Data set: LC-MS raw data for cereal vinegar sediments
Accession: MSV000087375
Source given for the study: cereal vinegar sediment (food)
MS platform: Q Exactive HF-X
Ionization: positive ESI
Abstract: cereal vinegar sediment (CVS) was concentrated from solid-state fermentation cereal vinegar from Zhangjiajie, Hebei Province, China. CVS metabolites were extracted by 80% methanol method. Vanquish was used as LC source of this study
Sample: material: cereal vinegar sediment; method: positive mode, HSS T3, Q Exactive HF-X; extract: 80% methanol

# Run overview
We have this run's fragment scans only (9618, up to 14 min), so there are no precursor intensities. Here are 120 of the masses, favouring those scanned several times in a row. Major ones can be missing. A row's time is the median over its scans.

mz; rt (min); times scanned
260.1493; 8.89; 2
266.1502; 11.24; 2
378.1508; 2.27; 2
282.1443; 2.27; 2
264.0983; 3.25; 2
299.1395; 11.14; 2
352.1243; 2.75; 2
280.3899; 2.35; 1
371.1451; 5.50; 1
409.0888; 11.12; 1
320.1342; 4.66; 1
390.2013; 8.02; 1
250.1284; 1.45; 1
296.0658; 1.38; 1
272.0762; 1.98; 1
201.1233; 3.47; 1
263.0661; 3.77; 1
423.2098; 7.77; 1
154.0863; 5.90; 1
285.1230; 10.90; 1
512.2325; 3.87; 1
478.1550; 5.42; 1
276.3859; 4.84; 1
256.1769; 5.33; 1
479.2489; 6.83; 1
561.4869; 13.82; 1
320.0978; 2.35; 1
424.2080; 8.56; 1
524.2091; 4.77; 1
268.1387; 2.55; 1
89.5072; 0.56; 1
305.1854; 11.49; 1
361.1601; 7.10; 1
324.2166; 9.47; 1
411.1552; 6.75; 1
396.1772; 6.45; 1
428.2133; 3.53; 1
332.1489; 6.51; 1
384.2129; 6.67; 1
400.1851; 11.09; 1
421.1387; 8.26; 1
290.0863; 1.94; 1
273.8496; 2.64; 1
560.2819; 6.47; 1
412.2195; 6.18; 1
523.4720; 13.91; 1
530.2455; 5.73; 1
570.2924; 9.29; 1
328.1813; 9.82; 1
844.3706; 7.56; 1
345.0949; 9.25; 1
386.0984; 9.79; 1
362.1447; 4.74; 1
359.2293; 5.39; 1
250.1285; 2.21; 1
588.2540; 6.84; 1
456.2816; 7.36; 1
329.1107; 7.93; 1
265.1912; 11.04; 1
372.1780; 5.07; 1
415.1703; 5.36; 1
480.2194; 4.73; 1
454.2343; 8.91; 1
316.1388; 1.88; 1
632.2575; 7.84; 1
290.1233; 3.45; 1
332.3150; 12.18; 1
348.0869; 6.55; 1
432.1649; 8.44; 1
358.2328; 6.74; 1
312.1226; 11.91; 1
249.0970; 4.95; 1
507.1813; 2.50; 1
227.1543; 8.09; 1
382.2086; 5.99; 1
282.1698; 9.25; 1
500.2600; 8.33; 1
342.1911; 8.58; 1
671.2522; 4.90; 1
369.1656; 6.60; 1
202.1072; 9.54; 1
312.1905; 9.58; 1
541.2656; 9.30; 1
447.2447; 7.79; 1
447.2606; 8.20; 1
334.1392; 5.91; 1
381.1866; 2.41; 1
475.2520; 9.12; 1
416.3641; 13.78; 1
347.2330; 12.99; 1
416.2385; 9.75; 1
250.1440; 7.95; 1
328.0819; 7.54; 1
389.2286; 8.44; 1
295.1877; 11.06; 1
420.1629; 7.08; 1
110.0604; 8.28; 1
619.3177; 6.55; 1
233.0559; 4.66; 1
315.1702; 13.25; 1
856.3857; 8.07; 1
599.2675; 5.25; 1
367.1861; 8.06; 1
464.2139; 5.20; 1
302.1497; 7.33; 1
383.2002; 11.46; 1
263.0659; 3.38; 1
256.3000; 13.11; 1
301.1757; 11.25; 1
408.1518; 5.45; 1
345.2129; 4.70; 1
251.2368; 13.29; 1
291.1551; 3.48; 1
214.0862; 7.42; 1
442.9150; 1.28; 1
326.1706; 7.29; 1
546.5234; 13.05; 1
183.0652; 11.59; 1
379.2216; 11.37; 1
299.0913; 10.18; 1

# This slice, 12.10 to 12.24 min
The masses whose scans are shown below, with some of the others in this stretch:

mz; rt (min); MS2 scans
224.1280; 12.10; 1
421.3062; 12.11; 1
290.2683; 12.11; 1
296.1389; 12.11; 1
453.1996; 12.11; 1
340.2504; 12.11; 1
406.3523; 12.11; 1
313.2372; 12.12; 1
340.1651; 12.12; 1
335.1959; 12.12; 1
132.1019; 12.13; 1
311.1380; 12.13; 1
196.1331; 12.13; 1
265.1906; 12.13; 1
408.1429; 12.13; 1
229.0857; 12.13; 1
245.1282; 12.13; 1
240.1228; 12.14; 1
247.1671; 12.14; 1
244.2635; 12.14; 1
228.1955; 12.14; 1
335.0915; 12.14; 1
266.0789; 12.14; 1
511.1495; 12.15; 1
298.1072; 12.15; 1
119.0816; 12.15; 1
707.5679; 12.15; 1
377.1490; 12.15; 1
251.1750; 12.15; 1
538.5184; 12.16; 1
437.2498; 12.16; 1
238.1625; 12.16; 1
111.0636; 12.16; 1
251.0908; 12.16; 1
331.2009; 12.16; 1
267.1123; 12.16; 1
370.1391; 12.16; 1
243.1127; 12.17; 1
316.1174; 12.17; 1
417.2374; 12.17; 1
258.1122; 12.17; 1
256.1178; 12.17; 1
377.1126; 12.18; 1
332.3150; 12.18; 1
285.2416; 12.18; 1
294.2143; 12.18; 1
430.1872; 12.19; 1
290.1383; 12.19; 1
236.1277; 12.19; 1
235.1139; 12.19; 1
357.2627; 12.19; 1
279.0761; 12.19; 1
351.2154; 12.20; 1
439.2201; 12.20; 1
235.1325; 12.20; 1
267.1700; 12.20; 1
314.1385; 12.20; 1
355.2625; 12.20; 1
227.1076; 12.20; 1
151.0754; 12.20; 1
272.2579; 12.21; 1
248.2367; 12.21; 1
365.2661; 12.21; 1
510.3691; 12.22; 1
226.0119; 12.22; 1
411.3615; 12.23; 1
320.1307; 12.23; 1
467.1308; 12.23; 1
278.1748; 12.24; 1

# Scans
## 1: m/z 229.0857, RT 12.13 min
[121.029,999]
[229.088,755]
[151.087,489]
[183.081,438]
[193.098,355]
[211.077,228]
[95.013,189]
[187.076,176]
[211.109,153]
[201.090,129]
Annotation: Ion formula C14H13O3+; adduct and structure open.
Fragment ions: 229.088 C14H13O3+ (precursor) | 211.077 C14H11O2+ | 187.076 C12H11O2+ | 183.081 C13H11O+ | 121.029 C7H5O2+ | 95.013 C5H3O2+

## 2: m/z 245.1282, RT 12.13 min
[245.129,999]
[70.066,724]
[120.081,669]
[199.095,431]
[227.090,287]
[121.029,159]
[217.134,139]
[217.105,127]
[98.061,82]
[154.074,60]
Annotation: Tentatively cyclo(L-Phe-D-Pro), O=C1NC(Cc2ccccc2)C(=O)N2CCCC12 or a related isomer (C14H16N2O2, [M+H]+).
Fragment ions: 245.129 C14H17N2O2+ (precursor) | 217.134 C13H17N2O+ | 121.029 C7H5O2+ | 120.081 C8H10N+ | 98.061 C5H8NO+ | 70.066 C4H8N+

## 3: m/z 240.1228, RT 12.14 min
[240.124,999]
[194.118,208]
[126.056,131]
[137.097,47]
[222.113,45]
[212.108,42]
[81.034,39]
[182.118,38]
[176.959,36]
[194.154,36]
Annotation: Ion formula C12H18NO4+; adduct and structure open.
Fragment ions: 240.124 C12H18NO4+ (precursor) | 222.113 C12H16NO3+ | 194.118 C11H16NO2+ | 182.118 C10H16NO2+ | 137.097 C9H13O+ | 126.056 C6H8NO2+ | 81.034 C5H5O+

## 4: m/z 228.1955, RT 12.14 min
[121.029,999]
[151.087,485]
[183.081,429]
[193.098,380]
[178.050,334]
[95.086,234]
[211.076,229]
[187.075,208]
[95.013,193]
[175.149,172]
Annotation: Ion formula C13H26NO2+; adduct and structure open.

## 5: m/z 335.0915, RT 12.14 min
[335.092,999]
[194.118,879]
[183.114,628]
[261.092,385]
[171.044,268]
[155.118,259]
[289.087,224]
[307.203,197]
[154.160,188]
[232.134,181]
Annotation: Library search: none. Tentative formulas, best first: C12H19N2O7S+, score 0.09. Neutral losses: CH2O2 to 289.087, C2H2O3 to 261.092. Low-mass fragments fit 155.118 C8H15N2O+.

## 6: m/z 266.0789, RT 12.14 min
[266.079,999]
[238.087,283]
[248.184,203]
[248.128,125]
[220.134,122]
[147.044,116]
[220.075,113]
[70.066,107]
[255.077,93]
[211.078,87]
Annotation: Ion formula C14H13NNaO3+; adduct and structure open. This ion alone may not settle the call.

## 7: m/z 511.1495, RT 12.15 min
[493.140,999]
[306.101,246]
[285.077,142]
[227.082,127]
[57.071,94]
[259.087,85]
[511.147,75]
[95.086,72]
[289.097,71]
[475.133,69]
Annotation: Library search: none. Tentative formulas, best first: C21H27N4O9S+, score 0.27. Neutral losses: H2O to 493.140. Low-mass fragments fit 95.086 C7H11+, 57.071 C4H9+.

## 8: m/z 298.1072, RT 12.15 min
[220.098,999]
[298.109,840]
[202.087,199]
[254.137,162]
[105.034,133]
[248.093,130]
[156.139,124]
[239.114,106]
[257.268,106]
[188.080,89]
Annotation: Best ion formula, uncertain: C17H16NO4+. This ion alone may not settle the call.

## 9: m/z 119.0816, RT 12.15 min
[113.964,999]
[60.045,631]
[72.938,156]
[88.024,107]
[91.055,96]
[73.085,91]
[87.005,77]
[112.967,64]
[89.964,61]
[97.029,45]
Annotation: Best ion formula, uncertain: C4H11N2O2+. The call may need more than this one scan. Some main peaks are unassigned, so the spectrum may be mixed.

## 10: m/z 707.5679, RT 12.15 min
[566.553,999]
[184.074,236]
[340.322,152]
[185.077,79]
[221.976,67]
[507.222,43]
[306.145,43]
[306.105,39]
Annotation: Ion formula C38H80N2O7P+; adduct and structure open.
Fragment ions: 566.553 C36H72NO3+ | 340.322 C21H42NO2+ | 184.074 C5H15NO4P+

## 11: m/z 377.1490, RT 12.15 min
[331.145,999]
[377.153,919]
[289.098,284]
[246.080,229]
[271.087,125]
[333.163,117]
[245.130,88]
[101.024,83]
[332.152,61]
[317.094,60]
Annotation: Formula C22H20N2O4 ([M+H]+), rings plus double bonds: 14. No structure assigned.
Fragment ions: 377.153 C22H21N2O4+ (precursor) | 331.145 C21H19N2O2+ | 317.094 C19H13N2O3+ | 289.098 C18H13N2O2+ | 271.087 C18H11N2O+ | 246.080 C16H10N2O+• | 245.130 C14H17N2O2+ | 101.024 C4H5O3+

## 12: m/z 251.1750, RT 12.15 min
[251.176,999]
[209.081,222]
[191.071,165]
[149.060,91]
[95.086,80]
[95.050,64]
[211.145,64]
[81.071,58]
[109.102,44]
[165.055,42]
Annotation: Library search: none. Formula: undetermined. Low-mass fragments fit 109.102 C8H13+, 95.086 C7H11+, 95.050 C6H7O+, 81.071 C6H9+.

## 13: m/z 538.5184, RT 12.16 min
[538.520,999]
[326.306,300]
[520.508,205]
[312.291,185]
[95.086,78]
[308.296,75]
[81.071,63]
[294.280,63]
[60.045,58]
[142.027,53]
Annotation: Ion formula C34H68NO3+; adduct and structure open.
Fragment ions: 538.520 C34H68NO3+ (precursor) | 326.306 C20H40NO2+ | 312.291 C19H38NO2+ | 308.296 C20H38NO+ | 294.280 C19H36NO+ | 95.086 C7H11+ | 81.071 C6H9+ | 60.045 C2H6NO+

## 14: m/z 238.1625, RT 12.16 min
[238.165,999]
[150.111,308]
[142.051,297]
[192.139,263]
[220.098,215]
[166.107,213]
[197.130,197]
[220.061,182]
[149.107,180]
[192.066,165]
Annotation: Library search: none. Formula: undetermined.

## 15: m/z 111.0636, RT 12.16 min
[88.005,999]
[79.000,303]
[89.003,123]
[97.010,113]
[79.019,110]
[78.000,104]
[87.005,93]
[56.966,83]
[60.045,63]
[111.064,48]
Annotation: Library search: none. Formula: undetermined.

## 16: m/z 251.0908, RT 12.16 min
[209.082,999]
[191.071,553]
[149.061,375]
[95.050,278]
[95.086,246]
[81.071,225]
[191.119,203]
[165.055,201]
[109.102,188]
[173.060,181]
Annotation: Likely formula C13H14O5 ([M+H]+, ion C13H15O5+).
Fragment ions: 209.082 C11H13O4+ | 191.071 C11H11O3+ | 173.060 C11H9O2+ | 165.055 C9H9O3+ | 149.061 C9H9O2+ | 95.086 C7H11+ | 95.050 C6H7O+ | 81.071 C6H9+

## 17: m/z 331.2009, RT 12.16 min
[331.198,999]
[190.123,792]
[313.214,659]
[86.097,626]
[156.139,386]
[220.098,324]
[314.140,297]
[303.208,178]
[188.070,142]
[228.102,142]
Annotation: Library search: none. Formula: undetermined. Neutral losses: CO to 303.208. Low-mass fragments fit 156.139 C9H18NO+, 86.097 C5H12N+. Commonly read as 86.097 (leucine or isoleucine immonium), though other structures fit.

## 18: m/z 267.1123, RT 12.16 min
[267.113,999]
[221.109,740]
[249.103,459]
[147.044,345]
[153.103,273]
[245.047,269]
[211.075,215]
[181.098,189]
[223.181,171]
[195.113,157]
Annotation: Likely calcium adduct ion: CaC10H22NO3Na+.

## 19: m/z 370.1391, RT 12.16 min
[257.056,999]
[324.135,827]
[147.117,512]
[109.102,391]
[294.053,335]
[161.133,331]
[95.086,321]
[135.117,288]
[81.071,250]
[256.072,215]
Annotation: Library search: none. Formula: undetermined. Neutral losses: CH2O2 to 324.135. Low-mass fragments fit 161.133 C12H17+, 147.117 C11H15+, 135.117 C10H15+, 109.102 C8H13+, 95.086 C7H11+, 81.071 C6H9+.

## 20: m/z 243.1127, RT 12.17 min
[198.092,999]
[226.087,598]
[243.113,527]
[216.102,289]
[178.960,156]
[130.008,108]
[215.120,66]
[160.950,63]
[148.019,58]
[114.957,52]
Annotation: Ion formula C14H15N2O2+; adduct and structure open.
Fragment ions: 243.113 C14H15N2O2+ (precursor) | 226.087 C14H12NO2+ | 216.102 C13H14NO2+ | 198.092 C13H12NO+

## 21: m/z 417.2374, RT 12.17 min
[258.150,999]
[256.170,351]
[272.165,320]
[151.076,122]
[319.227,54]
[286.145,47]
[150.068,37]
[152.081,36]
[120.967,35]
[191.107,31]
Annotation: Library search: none. Tentative formulas, best first: C23H33N2O5+, score 0.28.

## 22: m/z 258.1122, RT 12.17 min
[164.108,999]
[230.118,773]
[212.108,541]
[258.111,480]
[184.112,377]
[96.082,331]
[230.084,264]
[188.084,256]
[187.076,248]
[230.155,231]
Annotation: Likely formula C15H15NO3 ([M+H]+, ion C15H16NO3+).
Ranked candidates for C15H15NO3 [M+H]+: 2-(4-hydroxyanilino)-3-phenylpropanoic acid, O=C(O)C(Cc1ccccc1)Nc1ccc(O)cc1 11% | other 89%
Fragment ions: 258.111 C15H16NO3+ (precursor) | 230.118 C14H16NO2+ | 212.108 C14H14NO+ | 188.084 C12H12O2+• | 187.076 C12H11O2+ | 184.112 C13H14N+ | 96.082 C6H10N+

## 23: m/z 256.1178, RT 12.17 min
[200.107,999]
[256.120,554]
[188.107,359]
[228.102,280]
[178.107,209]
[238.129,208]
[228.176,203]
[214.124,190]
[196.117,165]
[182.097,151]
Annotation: Best ion formula, uncertain: C12H18NO5+. The call may need more than this one scan.

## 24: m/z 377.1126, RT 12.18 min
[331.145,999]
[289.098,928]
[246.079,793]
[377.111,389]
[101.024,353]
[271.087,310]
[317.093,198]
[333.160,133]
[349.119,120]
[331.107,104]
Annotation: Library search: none. Formula: undetermined. Neutral losses: CO to 349.119, C2H4O2 to 317.093. Low-mass fragments fit 101.024 C4H5O3+.

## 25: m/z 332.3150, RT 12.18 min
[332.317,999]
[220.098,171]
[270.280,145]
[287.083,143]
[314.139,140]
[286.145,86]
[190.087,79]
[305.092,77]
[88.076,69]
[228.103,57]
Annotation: Best ion formula, uncertain: C19H42NO3+.

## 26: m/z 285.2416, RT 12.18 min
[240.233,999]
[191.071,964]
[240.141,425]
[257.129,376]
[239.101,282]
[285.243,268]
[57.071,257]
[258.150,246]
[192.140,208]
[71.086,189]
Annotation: Best ion formula, uncertain: C17H33O3+.

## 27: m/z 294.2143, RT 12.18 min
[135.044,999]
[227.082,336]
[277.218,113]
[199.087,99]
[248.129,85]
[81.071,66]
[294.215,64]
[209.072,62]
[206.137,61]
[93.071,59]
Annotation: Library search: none. Formula: undetermined. Low-mass fragments fit 93.071 C7H9+, 81.071 C6H9+.

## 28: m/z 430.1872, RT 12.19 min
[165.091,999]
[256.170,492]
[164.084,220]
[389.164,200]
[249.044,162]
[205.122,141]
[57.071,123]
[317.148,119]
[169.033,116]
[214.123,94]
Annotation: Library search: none. Formula: undetermined. Low-mass fragments fit 57.071 C4H9+.

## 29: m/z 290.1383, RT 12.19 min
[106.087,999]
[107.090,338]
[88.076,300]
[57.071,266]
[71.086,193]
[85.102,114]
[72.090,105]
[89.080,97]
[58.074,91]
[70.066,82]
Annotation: Best ion formula, uncertain: C16H20NO4+.
Fragment ions: 106.087 C4H12NO2+ | 88.076 C4H10NO+ | 85.102 C6H13+ | 71.086 C5H11+ | 70.066 C4H8N+ | 57.071 C4H9+

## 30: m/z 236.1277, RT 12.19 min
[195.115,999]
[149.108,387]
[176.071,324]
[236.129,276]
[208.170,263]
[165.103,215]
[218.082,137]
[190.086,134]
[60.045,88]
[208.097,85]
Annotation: Best ion formula, uncertain: C13H18NO3+. This ion alone may not settle the call.

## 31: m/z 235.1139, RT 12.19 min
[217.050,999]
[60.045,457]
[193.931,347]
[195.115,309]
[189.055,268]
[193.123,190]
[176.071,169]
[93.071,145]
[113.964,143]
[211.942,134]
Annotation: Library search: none. Formula: undetermined. Low-mass fragments fit 93.071 C7H9+, 60.045 C2H6NO+.

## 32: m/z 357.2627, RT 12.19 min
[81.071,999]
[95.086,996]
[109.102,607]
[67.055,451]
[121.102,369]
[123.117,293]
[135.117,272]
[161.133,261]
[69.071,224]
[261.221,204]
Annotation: Likely formula C20H36O5 ([M+H]+, ion C20H37O5+).
Fragment ions: 161.133 C12H17+ | 135.117 C10H15+ | 123.117 C9H15+ | 121.102 C9H13+ | 109.102 C8H13+ | 95.086 C7H11+ | 81.071 C6H9+ | 69.071 C5H9+ | 67.055 C5H7+

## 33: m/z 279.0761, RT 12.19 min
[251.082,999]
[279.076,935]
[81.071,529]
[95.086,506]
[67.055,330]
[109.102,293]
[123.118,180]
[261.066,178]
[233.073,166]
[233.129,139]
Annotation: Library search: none. Formula: undetermined. Neutral losses: H2O to 261.066, CO to 251.082, CH2O2 to 233.073. Low-mass fragments fit 95.086 C7H11+, 81.071 C6H9+, 67.055 C5H7+.

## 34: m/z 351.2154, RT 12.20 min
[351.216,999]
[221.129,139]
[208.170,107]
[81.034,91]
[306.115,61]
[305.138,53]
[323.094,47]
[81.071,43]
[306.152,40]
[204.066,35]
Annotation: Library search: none. Formula: undetermined. Low-mass fragments fit 81.071 C6H9+, 81.034 C5H5O+.

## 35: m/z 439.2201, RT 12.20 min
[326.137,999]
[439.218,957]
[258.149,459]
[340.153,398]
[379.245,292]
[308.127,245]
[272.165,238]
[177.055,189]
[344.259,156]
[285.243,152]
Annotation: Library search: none. Formula: undetermined.

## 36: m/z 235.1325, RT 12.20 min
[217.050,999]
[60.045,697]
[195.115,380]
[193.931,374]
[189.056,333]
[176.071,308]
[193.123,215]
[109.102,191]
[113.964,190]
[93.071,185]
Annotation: Best ion formula, uncertain: C14H19O3+. The call may need more than this one scan. Some main peaks are unassigned, so the spectrum may be mixed.

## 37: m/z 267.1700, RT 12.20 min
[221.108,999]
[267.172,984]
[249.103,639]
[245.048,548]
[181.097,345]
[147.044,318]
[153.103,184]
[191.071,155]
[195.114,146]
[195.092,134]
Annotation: Best ion formula, uncertain: C14H23N2O3+.

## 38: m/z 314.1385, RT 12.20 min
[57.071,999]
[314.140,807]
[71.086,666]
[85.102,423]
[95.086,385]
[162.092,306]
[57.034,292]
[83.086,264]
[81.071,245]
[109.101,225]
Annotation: Ion formula C18H20NO4+; adduct and structure open.
Fragment ions: 314.140 C18H20NO4+ (precursor) | 162.092 C10H12NO+ | 109.101 C8H13+ | 95.086 C7H11+ | 85.102 C6H13+ | 83.086 C6H11+ | 81.071 C6H9+ | 71.086 C5H11+ | 57.071 C4H9+ | 57.034 C3H5O+

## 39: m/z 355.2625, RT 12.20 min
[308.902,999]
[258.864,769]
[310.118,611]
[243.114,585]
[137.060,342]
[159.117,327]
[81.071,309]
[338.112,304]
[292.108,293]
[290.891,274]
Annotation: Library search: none. Formula: undetermined. Low-mass fragments fit 159.117 C12H15+, 137.060 C8H9O2+, 81.071 C6H9+.

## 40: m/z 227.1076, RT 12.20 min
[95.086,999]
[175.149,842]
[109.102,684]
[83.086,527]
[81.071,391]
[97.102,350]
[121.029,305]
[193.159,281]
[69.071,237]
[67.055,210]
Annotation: Ion formula C15H15O2+; adduct and structure open.

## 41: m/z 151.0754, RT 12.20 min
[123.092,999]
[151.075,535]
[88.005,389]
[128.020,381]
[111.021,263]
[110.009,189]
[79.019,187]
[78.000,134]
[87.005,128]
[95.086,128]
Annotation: Likely formula C9H10O2 ([M+H]+, ion C9H11O2+).

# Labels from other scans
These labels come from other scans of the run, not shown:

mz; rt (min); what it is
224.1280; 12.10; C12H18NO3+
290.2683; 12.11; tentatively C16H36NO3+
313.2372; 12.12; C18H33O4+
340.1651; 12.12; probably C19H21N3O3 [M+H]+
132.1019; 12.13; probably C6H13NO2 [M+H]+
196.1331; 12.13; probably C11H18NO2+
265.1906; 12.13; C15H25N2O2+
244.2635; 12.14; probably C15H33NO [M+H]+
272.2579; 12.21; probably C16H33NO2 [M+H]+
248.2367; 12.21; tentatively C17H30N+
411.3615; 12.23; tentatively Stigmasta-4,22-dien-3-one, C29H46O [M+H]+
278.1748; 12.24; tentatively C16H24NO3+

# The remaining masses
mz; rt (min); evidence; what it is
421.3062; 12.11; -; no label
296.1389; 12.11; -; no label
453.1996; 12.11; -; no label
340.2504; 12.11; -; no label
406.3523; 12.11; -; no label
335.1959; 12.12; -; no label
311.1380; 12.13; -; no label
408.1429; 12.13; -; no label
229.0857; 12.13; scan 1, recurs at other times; C14H13O3+ (perhaps background, or a peak's tail)
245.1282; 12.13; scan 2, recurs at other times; tentatively cyclo(L-Phe-D-Pro) or an isomer, C14H16N2O2 [M+H]+ (perhaps background, or a peak's tail)
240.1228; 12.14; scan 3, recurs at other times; C12H18NO4+ (perhaps background, or a peak's tail)
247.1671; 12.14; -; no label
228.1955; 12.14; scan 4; probably C13H26NO2+
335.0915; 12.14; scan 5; no label
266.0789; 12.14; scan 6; probably C14H13NNaO3+
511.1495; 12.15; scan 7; no label
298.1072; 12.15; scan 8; tentatively C17H16NO4+
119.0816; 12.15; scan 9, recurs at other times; tentatively C4H11N2O2+ (the spectrum may be mixed) (perhaps background, or a peak's tail)
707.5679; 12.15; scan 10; C38H80N2O7P+
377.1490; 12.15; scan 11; probably C22H20N2O4 [M+H]+
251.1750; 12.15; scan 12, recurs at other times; no label (perhaps background, or a peak's tail)
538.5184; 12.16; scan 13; C34H68NO3+
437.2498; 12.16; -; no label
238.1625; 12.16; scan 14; no label
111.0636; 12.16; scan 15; no label
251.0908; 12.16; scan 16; probably C13H14O5 [M+H]+
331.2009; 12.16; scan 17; no label
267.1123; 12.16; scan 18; probably a calcium adduct ion
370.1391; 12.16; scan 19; no label
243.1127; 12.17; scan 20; C14H15N2O2+
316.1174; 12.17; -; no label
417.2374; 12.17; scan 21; no label
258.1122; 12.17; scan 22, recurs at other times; probably C15H15NO3 [M+H]+ (perhaps background, or a peak's tail)
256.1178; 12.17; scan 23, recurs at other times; tentatively C12H18NO5+ (perhaps background, or a peak's tail)
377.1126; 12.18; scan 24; no label
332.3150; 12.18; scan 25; tentatively C19H42NO3+
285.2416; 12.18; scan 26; tentatively C17H33O3+
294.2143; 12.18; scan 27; no label
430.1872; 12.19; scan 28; no label
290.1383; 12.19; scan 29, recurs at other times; tentatively C16H20NO4+ (perhaps background, or a peak's tail)
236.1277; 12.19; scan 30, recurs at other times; tentatively C13H18NO3+ (perhaps background, or a peak's tail)
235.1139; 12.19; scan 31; no label
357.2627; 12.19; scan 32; probably C20H36O5 [M+H]+
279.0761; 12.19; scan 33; no label
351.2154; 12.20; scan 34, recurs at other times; no label (perhaps background, or a peak's tail)
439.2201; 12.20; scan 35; no label
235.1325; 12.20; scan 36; tentatively C14H19O3+ (the spectrum may be mixed)
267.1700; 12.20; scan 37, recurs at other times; tentatively C14H23N2O3+ (perhaps background, or a peak's tail)
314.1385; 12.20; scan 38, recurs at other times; C18H20NO4+ (perhaps background, or a peak's tail)
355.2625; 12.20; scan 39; no label
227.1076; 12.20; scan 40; probably C15H15O2+
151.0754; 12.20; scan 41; probably C9H10O2 [M+H]+
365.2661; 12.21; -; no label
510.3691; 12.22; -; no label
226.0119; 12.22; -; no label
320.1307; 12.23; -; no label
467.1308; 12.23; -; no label